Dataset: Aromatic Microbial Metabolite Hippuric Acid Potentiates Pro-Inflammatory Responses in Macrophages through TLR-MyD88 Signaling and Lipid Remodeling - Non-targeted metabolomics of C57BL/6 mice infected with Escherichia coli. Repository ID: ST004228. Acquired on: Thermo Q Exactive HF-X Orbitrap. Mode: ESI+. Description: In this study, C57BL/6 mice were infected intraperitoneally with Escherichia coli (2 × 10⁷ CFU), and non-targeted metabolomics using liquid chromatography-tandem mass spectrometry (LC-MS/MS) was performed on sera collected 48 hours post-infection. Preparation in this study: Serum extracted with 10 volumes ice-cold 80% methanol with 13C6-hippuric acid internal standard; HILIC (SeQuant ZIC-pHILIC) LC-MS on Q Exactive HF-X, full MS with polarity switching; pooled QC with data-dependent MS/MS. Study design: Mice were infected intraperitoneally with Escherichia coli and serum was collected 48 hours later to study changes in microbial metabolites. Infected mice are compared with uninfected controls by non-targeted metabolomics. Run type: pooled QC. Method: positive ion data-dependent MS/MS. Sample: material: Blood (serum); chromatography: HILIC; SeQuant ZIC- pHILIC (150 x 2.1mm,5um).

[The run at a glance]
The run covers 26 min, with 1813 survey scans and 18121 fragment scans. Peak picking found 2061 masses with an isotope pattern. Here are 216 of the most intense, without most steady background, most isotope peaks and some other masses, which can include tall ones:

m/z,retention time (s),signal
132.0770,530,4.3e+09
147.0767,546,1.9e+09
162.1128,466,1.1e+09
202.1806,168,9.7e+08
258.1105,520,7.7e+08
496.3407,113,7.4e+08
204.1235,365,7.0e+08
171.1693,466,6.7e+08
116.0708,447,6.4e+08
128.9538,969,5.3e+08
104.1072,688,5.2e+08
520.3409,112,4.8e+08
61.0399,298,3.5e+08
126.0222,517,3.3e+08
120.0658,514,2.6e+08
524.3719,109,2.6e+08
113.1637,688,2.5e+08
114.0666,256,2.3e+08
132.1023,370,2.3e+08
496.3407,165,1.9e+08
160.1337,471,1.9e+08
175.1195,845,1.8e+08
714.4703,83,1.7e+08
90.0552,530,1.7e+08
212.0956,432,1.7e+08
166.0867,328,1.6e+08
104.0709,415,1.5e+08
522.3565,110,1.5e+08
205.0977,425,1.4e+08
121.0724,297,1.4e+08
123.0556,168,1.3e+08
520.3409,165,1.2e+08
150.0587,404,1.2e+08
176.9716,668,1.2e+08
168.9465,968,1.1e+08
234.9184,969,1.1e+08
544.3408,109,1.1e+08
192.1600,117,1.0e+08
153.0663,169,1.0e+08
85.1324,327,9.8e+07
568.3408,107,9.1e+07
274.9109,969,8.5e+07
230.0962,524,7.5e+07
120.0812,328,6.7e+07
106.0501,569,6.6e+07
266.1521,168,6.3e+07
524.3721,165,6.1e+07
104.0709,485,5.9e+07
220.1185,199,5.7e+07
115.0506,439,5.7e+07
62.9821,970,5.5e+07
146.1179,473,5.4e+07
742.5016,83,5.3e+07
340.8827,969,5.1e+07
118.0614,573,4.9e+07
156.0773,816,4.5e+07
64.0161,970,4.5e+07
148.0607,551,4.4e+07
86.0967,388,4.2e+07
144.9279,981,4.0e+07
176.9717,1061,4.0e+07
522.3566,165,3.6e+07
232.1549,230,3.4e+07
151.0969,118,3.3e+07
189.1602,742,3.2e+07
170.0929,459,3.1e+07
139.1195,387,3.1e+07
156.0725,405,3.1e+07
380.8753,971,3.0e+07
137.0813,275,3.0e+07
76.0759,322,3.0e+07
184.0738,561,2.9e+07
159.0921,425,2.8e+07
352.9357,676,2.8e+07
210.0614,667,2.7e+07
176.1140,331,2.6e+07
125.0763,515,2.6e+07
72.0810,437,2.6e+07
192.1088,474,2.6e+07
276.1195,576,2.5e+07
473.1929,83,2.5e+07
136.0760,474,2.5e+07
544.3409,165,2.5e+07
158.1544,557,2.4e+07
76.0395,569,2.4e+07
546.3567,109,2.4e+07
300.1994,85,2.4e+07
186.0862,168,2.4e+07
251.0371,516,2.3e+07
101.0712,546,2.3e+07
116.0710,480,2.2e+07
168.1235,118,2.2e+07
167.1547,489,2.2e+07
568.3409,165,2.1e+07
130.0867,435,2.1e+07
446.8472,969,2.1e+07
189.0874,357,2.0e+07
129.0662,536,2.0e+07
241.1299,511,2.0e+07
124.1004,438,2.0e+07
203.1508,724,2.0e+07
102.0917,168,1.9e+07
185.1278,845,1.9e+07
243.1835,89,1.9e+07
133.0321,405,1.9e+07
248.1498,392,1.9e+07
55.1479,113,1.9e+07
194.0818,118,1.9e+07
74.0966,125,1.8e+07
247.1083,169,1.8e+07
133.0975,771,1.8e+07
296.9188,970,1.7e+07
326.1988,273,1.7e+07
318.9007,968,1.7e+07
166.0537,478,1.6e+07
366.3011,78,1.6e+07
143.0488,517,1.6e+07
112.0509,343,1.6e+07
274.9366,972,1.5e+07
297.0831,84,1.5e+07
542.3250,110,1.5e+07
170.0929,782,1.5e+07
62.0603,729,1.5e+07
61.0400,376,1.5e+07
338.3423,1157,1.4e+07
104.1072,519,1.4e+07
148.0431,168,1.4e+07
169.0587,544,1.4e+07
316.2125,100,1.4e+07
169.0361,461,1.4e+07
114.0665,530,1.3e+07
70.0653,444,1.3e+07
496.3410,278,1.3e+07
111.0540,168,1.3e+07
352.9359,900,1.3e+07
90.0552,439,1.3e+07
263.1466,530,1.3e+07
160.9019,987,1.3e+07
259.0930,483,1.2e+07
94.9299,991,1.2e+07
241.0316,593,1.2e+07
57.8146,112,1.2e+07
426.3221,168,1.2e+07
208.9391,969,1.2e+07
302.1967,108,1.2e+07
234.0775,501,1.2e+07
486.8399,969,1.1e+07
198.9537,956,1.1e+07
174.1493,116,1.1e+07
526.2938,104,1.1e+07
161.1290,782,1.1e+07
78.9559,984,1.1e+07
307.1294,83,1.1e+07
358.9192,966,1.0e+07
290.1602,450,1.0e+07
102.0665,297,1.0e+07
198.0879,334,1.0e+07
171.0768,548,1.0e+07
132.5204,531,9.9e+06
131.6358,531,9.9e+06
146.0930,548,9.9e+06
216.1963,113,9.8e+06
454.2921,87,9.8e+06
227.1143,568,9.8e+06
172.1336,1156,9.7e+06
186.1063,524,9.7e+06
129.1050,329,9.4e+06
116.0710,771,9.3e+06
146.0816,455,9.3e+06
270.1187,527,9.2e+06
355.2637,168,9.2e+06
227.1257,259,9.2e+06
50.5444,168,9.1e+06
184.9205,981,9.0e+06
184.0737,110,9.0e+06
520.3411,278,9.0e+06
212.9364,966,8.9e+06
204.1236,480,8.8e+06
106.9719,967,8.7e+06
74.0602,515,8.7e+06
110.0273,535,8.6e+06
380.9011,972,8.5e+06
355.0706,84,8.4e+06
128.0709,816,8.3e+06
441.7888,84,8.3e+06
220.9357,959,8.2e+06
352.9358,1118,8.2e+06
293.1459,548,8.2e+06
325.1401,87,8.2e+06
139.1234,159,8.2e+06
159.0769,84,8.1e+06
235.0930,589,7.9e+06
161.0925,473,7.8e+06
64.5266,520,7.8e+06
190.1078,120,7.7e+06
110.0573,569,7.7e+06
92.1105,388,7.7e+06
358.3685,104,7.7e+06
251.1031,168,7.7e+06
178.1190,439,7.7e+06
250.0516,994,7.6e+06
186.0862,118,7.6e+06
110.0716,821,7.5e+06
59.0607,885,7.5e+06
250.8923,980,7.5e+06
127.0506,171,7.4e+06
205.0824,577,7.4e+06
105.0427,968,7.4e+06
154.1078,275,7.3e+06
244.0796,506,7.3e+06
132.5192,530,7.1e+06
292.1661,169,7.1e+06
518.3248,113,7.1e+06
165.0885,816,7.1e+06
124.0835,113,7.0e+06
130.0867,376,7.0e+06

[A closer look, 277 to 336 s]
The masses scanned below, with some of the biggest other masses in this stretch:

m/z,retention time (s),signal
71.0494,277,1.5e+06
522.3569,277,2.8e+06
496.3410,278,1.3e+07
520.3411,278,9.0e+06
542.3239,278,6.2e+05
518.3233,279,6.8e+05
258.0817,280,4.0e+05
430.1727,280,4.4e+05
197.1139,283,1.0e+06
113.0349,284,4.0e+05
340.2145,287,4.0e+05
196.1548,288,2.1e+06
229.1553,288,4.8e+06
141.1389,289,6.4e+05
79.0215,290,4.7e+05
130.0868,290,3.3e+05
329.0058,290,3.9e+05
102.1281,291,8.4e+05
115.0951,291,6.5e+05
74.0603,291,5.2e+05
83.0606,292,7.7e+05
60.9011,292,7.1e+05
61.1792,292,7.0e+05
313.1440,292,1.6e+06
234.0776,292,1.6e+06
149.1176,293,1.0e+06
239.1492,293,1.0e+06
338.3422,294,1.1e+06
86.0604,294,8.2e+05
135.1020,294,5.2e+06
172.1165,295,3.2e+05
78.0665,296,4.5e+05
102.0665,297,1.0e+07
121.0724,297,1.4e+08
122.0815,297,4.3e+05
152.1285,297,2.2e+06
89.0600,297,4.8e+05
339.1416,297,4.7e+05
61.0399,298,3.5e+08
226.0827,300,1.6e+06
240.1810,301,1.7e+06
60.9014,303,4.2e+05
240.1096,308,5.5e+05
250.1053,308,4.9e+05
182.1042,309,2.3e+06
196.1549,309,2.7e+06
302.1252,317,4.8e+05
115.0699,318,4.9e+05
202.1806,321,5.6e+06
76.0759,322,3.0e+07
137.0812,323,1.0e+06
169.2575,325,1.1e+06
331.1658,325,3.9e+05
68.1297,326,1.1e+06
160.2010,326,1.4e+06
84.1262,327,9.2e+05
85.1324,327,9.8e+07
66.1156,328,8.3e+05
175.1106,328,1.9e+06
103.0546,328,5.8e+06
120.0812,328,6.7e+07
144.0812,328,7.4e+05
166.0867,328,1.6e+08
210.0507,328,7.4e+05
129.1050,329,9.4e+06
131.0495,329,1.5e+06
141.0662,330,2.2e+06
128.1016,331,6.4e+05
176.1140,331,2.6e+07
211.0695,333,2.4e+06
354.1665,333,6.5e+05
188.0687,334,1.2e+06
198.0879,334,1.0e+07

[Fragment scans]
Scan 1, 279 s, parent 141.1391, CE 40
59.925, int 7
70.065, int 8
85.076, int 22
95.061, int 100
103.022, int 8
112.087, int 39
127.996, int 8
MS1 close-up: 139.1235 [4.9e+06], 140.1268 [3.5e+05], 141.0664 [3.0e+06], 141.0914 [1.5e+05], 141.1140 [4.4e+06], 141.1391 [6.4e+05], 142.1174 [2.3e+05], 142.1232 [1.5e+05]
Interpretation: Best ion formula, uncertain: C8H17N2+. Some main peaks are unassigned, so the spectrum may be mixed. The spectrum may be mixed.

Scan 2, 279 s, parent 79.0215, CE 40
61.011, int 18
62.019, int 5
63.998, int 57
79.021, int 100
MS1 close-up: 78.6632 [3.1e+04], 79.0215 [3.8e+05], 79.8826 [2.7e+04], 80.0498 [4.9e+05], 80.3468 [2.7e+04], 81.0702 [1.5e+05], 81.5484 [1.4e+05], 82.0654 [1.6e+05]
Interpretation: Losses from the precursor: H2O to 61.011. Likely Dimethyl sulfoxide, C[S+](C)[O-] or a close isomer (C2H6OS, [M+H]+). Confidence 0.87.
Chance of each structure for C2H6OS [M+H]+: Dimethyl sulfoxide, C[S+](C)[O-], p=0.45 | something else, p=0.55

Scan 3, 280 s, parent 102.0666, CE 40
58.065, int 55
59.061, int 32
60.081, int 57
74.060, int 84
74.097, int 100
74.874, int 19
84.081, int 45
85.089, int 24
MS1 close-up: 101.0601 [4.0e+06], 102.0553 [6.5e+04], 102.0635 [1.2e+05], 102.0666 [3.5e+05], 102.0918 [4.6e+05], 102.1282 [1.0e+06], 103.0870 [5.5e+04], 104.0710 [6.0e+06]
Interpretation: Losses from the precursor: HNCO to 59.061. Likely formula C3H7N3O ([M+H]+, ion C3H8N3O+). The spectrum may be mixed.

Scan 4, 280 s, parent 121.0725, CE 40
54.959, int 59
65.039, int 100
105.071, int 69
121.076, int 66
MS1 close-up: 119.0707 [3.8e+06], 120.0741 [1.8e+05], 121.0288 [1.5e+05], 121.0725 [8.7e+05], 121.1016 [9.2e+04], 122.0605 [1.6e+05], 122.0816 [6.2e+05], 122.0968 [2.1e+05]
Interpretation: The ion is C2H9N4O2+. A better scan would help confirm this.

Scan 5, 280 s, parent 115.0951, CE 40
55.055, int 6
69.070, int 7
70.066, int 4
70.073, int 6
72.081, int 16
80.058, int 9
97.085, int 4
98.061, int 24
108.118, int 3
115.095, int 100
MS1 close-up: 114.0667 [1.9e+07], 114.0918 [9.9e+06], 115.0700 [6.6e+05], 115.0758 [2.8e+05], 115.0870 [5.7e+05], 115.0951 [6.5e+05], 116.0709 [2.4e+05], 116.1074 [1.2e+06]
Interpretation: Losses from the precursor: H2O + NH3 to 80.058. The spectrum may be mixed.

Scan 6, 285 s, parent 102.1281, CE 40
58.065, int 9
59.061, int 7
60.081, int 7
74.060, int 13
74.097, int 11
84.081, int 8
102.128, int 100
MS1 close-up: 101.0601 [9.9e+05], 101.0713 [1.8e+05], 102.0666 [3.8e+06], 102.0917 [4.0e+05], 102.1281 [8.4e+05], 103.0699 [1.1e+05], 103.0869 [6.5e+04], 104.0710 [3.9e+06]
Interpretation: Losses from the precursor: C2H4 to 74.097, C3H6 to 60.081. The ion is C6H16N+. The spectrum may be mixed.

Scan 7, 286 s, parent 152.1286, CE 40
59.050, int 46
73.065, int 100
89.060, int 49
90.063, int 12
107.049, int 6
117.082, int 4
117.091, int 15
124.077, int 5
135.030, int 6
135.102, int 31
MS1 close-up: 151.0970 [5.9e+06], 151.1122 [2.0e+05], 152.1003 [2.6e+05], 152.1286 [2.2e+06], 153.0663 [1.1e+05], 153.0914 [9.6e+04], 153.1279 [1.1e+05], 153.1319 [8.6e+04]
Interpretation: Losses from the precursor: NH3 to 135.102, H2O + NH3 to 117.091. Fragment formulas: 135.102 C6H15O3+, 89.060 C4H9O2+, 73.065 C4H9O+, 59.050 C3H7O+. [M+NH4]+ of C6H14O3; a weak lead is 2-(2-Ethoxyethoxy)ethanol, CCOCCOCCO or something close to it. Confidence 0.52.
Chance of each structure for C6H14O3 [M+NH4]+: 2-(2-Ethoxyethoxy)ethanol, CCOCCOCCO, p=0.47 | something else, p=0.53

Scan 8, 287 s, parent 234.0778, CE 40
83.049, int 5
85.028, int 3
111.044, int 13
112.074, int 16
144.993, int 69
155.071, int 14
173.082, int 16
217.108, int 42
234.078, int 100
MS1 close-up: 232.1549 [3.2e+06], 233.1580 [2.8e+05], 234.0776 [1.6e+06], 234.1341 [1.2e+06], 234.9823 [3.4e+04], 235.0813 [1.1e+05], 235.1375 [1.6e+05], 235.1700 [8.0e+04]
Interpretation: Fragment formulas: 144.993 C3H6NaO3S+, 112.074 C4H11NNaO+. Likely formula C7H17NO4S ([M+Na]+, ion C7H17NNaO4S+). Confidence 0.75. Likely class: Organic sulfonic acids and derivatives.
Chance of each structure for C7H17NO4S [M+Na]+: C[N+](C)(CCO)CCCS(=O)(=O)[O-], p=0.35 | something else, p=0.65

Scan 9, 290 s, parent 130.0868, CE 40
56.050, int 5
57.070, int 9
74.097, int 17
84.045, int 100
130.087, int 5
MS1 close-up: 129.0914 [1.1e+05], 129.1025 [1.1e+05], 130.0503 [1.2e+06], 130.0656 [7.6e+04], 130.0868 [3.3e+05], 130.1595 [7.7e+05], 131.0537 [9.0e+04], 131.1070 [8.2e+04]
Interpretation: Losses from the precursor: C2H6O to 84.045. Peaks explained: 84.045 C4H6NO+, 74.097 C4H12N+, 57.070 C4H9+. Likely formula C6H11NO2 ([M+H]+, ion C6H12NO2+). Confidence 0.89. The spectrum may be mixed.
Chance of each structure for C6H11NO2 [M+H]+: Pipecolic acid, O=C(O)C1CCCCN1, p=0.31 | something else, p=0.69

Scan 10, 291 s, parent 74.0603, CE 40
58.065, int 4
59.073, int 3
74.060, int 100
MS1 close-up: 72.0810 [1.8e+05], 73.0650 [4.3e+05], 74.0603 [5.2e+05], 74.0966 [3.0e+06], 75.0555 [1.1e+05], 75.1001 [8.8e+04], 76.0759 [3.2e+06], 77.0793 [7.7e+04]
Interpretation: The ion is C3H8NO+. The spectrum may be mixed.

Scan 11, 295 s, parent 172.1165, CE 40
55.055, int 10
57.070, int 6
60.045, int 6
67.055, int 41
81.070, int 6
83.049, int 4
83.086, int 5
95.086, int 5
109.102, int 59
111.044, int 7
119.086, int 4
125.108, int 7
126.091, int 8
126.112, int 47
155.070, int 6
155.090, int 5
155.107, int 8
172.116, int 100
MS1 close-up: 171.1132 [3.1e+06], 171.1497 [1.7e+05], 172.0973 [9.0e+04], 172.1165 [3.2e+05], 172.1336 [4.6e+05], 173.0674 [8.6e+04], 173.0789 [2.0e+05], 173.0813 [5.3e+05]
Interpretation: Best ion formula, uncertain: C9H18NS+. Confidence 0.80. The spectrum may be mixed.

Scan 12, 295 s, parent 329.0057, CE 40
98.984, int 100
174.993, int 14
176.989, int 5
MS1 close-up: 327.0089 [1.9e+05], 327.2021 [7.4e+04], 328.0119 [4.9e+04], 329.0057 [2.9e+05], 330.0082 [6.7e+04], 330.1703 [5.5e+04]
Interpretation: The ion is C9H19Cl3O4P+. Confidence 0.96. Likely class: Organic phosphoric acids and derivatives. The selected precursor is its M+2 isotope peak.

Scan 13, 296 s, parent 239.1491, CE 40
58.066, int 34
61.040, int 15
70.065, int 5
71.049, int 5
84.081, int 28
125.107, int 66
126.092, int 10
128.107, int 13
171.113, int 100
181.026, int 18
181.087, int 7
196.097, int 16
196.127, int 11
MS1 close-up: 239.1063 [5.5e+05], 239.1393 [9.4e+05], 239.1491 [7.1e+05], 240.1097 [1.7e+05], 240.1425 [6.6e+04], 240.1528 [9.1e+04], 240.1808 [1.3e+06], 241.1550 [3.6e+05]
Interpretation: Small ions: 171.113 C8H15N2O2+, 126.092 C7H12NO+, 125.107 C7H13N2+, 84.081 C5H10N+, 58.066 C3H8N+. Commonly read as 84.081 (lysine or pipecolate immonium), though other structures fit. The spectrum may be mixed.

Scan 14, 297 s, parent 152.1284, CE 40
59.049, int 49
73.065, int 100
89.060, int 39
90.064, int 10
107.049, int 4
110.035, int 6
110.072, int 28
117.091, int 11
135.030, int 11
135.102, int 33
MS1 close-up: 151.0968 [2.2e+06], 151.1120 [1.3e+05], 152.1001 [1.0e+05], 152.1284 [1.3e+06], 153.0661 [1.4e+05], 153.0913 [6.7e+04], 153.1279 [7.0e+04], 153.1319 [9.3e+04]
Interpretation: Losses from the precursor: NH3 to 135.102, H2O + NH3 to 117.091. Fragments: 89.060 C4H9O2+, 73.065 C4H9O+, 59.049 C3H7O+. [M+NH4]+ of C6H14O3; a weak lead is 2-(2-Ethoxyethoxy)ethanol, CCOCCOCCO or something close to it. Confidence 0.52. Likely class: Organooxygen compounds.
Chance of each structure for C6H14O3 [M+NH4]+: 2-(2-Ethoxyethoxy)ethanol, CCOCCOCCO, p=0.47 | something else, p=0.53

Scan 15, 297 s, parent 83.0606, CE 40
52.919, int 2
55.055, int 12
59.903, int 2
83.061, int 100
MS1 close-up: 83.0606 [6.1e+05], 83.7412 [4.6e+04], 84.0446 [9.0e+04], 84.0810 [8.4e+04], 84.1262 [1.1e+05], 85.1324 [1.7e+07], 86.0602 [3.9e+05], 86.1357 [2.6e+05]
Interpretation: The ion is C4H7N2+.

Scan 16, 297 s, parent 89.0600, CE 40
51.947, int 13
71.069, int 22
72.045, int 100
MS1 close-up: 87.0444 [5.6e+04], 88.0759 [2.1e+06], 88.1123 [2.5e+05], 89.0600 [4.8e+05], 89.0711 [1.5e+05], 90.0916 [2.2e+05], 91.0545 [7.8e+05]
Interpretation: Best ion formula, uncertain: C4H9O2+. Possibly formed in the source. Some main peaks are unassigned, so the spectrum may be mixed.

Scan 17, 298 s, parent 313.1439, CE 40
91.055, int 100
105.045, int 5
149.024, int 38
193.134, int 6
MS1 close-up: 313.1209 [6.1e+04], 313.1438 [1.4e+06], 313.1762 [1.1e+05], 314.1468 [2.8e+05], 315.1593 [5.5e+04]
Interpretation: Assigned ions: 149.024 C8H5O3+, 91.055 C7H7+. Likely Benzyl butyl phthalate, CCCCOC(=O)c1ccccc1C(=O)OCc1ccccc1 or a close isomer (C19H20O4, [M+H]+). Confidence 0.86.

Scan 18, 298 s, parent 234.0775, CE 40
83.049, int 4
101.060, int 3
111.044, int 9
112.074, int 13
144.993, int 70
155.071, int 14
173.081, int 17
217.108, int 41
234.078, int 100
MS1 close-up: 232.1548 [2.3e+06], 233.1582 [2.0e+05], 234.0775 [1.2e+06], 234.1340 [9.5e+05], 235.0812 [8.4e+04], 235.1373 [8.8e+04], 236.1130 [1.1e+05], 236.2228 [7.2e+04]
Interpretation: Likely formula C7H17NO4S ([M+Na]+, ion C7H17NNaO4S+). Confidence 0.75.
Chance of each structure for C7H17NO4S [M+Na]+: C[N+](C)(CCO)CCCS(=O)(=O)[O-], p=0.35 | something else, p=0.65

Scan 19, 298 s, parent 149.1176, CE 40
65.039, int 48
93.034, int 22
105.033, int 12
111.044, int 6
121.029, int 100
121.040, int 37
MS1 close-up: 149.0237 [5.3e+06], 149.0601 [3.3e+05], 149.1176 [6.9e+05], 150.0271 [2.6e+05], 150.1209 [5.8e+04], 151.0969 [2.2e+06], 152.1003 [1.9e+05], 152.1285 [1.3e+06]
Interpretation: Best ion formula, uncertain: C7H17O3+. The spectrum may be mixed.

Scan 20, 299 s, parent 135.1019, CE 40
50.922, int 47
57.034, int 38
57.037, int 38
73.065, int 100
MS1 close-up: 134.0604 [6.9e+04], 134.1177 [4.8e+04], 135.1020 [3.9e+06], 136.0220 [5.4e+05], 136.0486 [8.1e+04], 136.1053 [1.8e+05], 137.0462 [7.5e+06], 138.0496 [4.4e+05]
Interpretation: Likely formula C6H14O3 ([M+H]+, ion C6H15O3+). Confidence 0.80.
Chance of each structure for C6H14O3 [M+H]+: 2-(2-Ethoxyethoxy)ethanol, CCOCCOCCO, p=0.41 | something else, p=0.59

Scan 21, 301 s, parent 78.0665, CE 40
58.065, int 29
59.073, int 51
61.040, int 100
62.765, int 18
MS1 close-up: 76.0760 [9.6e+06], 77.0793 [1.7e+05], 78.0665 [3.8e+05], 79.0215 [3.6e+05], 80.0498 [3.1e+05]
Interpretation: Losses from the precursor: NH3 to 61.040. Best ion formula, uncertain: CH8N3O+. Confidence 0.54.

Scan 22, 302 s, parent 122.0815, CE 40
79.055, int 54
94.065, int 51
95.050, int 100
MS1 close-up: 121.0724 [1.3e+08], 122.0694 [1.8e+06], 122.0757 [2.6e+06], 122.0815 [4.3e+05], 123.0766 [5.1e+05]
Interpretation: Best ion formula, uncertain: C4H12NO3+. The spectrum may be mixed.

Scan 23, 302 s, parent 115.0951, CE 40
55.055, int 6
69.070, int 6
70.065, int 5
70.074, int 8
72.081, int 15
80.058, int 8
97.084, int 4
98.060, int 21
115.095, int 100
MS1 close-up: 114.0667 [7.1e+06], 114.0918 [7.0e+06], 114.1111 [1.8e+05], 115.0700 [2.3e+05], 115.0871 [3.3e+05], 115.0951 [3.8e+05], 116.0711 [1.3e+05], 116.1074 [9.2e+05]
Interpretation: Losses from the precursor: H2O + NH3 to 80.058, CH3NO to 70.074. The spectrum may be mixed.

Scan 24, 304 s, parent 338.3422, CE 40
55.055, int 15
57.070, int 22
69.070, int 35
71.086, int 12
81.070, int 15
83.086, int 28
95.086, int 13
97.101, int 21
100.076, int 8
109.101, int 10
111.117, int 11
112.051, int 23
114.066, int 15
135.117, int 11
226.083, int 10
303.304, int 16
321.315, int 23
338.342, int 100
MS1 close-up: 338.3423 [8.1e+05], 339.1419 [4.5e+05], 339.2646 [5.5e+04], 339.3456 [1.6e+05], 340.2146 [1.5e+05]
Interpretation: Losses from the precursor: NH3 to 321.315, H2O + NH3 to 303.304. Probably FA 22:1 amide, C22H43NO, as [M+H]+. Confidence 0.84.

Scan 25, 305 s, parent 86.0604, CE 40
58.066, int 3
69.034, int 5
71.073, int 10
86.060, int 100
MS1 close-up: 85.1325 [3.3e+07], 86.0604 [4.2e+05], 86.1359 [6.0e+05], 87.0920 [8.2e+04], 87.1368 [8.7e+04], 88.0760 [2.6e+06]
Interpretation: Losses from the precursor: NH3 to 69.034. Fragments: 69.034 C4H5O+, 58.066 C3H8N+. Likely formula C4H7NO ([M+H]+, ion C4H8NO+). The spectrum may be mixed.

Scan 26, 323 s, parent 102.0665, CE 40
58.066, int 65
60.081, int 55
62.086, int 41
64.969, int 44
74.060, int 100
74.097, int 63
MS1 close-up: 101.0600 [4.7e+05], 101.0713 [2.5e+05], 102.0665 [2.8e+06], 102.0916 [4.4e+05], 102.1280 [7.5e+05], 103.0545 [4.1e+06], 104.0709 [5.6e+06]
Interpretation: Likely formula C3H7N3O ([M+H]+, ion C3H8N3O+).

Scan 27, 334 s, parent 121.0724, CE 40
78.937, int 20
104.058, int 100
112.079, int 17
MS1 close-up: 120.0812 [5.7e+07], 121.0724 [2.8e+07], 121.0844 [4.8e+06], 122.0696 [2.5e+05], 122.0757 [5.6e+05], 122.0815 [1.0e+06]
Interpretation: Best ion formula, uncertain: C2H9N4O2+. A better scan would help confirm this.

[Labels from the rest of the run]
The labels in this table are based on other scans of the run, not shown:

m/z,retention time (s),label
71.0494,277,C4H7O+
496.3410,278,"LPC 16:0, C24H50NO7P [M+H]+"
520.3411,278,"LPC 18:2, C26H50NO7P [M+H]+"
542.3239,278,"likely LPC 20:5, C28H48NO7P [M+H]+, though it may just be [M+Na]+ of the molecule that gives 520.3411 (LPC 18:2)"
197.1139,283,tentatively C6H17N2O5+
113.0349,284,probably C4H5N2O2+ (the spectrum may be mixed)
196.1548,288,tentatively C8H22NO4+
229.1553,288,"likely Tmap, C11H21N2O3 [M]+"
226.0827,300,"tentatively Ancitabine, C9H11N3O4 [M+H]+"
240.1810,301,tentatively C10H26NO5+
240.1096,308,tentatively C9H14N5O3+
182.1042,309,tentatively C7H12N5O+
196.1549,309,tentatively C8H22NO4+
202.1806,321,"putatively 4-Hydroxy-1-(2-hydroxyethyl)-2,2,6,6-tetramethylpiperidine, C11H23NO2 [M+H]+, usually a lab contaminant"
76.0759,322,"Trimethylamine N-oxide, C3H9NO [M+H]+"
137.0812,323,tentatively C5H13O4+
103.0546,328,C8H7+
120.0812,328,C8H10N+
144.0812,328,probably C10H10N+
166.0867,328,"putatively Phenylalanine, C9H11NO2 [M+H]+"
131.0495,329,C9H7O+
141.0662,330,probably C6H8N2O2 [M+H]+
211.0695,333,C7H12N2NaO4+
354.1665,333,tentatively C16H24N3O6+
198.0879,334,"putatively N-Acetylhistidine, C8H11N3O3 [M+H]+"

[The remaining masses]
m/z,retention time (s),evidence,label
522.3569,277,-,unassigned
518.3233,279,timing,probably [M+Na]+ of the molecule that gives 496.3410 (LPC 16:0)
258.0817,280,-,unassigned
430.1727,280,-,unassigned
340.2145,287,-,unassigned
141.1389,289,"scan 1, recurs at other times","tentatively C8H17N2+ (the spectrum may be mixed) (perhaps background, or a peak's tail)"
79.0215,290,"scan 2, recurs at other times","likely Dimethyl sulfoxide or an isomer, C2H6OS [M+H]+, usually a lab contaminant (perhaps background, or a peak's tail)"
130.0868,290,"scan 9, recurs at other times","probably C6H11NO2 [M+H]+ (the spectrum may be mixed) (perhaps background, or a peak's tail)"
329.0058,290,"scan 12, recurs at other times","perhaps an isotope peak of C9H19Cl3O4P+ (perhaps background, or a peak's tail)"
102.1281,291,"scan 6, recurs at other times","probably C6H16N+ (the spectrum may be mixed) (perhaps background, or a peak's tail)"
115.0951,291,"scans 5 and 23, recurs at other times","unassigned (perhaps background, or a peak's tail)"
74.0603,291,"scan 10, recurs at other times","probably C3H8NO+ (the spectrum may be mixed) (perhaps background, or a peak's tail)"
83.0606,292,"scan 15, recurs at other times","probably C4H7N2+ (perhaps background, or a peak's tail)"
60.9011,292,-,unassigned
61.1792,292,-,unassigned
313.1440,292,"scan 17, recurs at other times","likely Benzyl butyl phthalate or an isomer, C19H20O4 [M+H]+, usually a lab contaminant (perhaps background, or a peak's tail)"
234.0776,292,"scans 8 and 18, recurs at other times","probably C7H17NO4S [M+Na]+ (perhaps background, or a peak's tail)"
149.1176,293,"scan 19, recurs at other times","tentatively C7H17O3+ (the spectrum may be mixed) (perhaps background, or a peak's tail)"
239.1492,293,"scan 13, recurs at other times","unassigned (perhaps background, or a peak's tail)"
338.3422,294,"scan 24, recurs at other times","likely FA 22:1 amide, C22H43NO [M+H]+, usually a lab contaminant (perhaps background, or a peak's tail)"
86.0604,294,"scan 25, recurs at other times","probably C4H7NO [M+H]+ (the spectrum may be mixed) (perhaps background, or a peak's tail)"
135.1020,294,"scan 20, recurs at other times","probably C6H14O3 [M+H]+ (perhaps background, or a peak's tail)"
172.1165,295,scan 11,tentatively C9H18NS+ (the spectrum may be mixed)
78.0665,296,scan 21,tentatively CH8N3O+
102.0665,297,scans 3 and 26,probably C3H7N3O [M+H]+ (the spectrum may be mixed)
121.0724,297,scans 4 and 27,probably C2H9N4O2+
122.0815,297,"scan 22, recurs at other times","tentatively C4H12NO3+ (the spectrum may be mixed) (perhaps background, or a peak's tail)"
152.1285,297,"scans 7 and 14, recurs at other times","tentatively 2-(2-Ethoxyethoxy)ethanol or an isomer, C6H14O3 [M+NH4]+, usually a lab contaminant (perhaps background, or a peak's tail)"
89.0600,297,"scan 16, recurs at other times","tentatively C4H9O2+ (the spectrum may be mixed) (perhaps background, or a peak's tail)"
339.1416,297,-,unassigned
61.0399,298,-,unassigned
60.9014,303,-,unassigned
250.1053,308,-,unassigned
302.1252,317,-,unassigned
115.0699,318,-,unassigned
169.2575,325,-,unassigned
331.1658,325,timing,probably [2M+H]+ of the molecule that gives 166.0867 (putatively Phenylalanine)
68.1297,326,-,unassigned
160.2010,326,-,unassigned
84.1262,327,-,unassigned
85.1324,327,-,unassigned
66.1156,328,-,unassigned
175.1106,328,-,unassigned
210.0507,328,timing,probably [M+2Na-H]+ of the molecule that gives 166.0867 (putatively Phenylalanine)
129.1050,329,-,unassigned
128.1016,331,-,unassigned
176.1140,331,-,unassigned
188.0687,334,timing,probably [M+Na]+ of the molecule that gives 166.0867 (putatively Phenylalanine)

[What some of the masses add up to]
- At 278 s, 2 masses probably come from one molecule, LPC 16:0 (C24H50NO7P): 496.3410 [M+H]+ and 518.3233 [M+Na]+.
- At 328 s, 4 masses probably come from one molecule, putatively Phenylalanine (C9H11NO2): 166.0867 [M+H]+, 188.0687 [M+Na]+, 210.0507 [M+2Na-H]+ and 331.1658 [2M+H]+.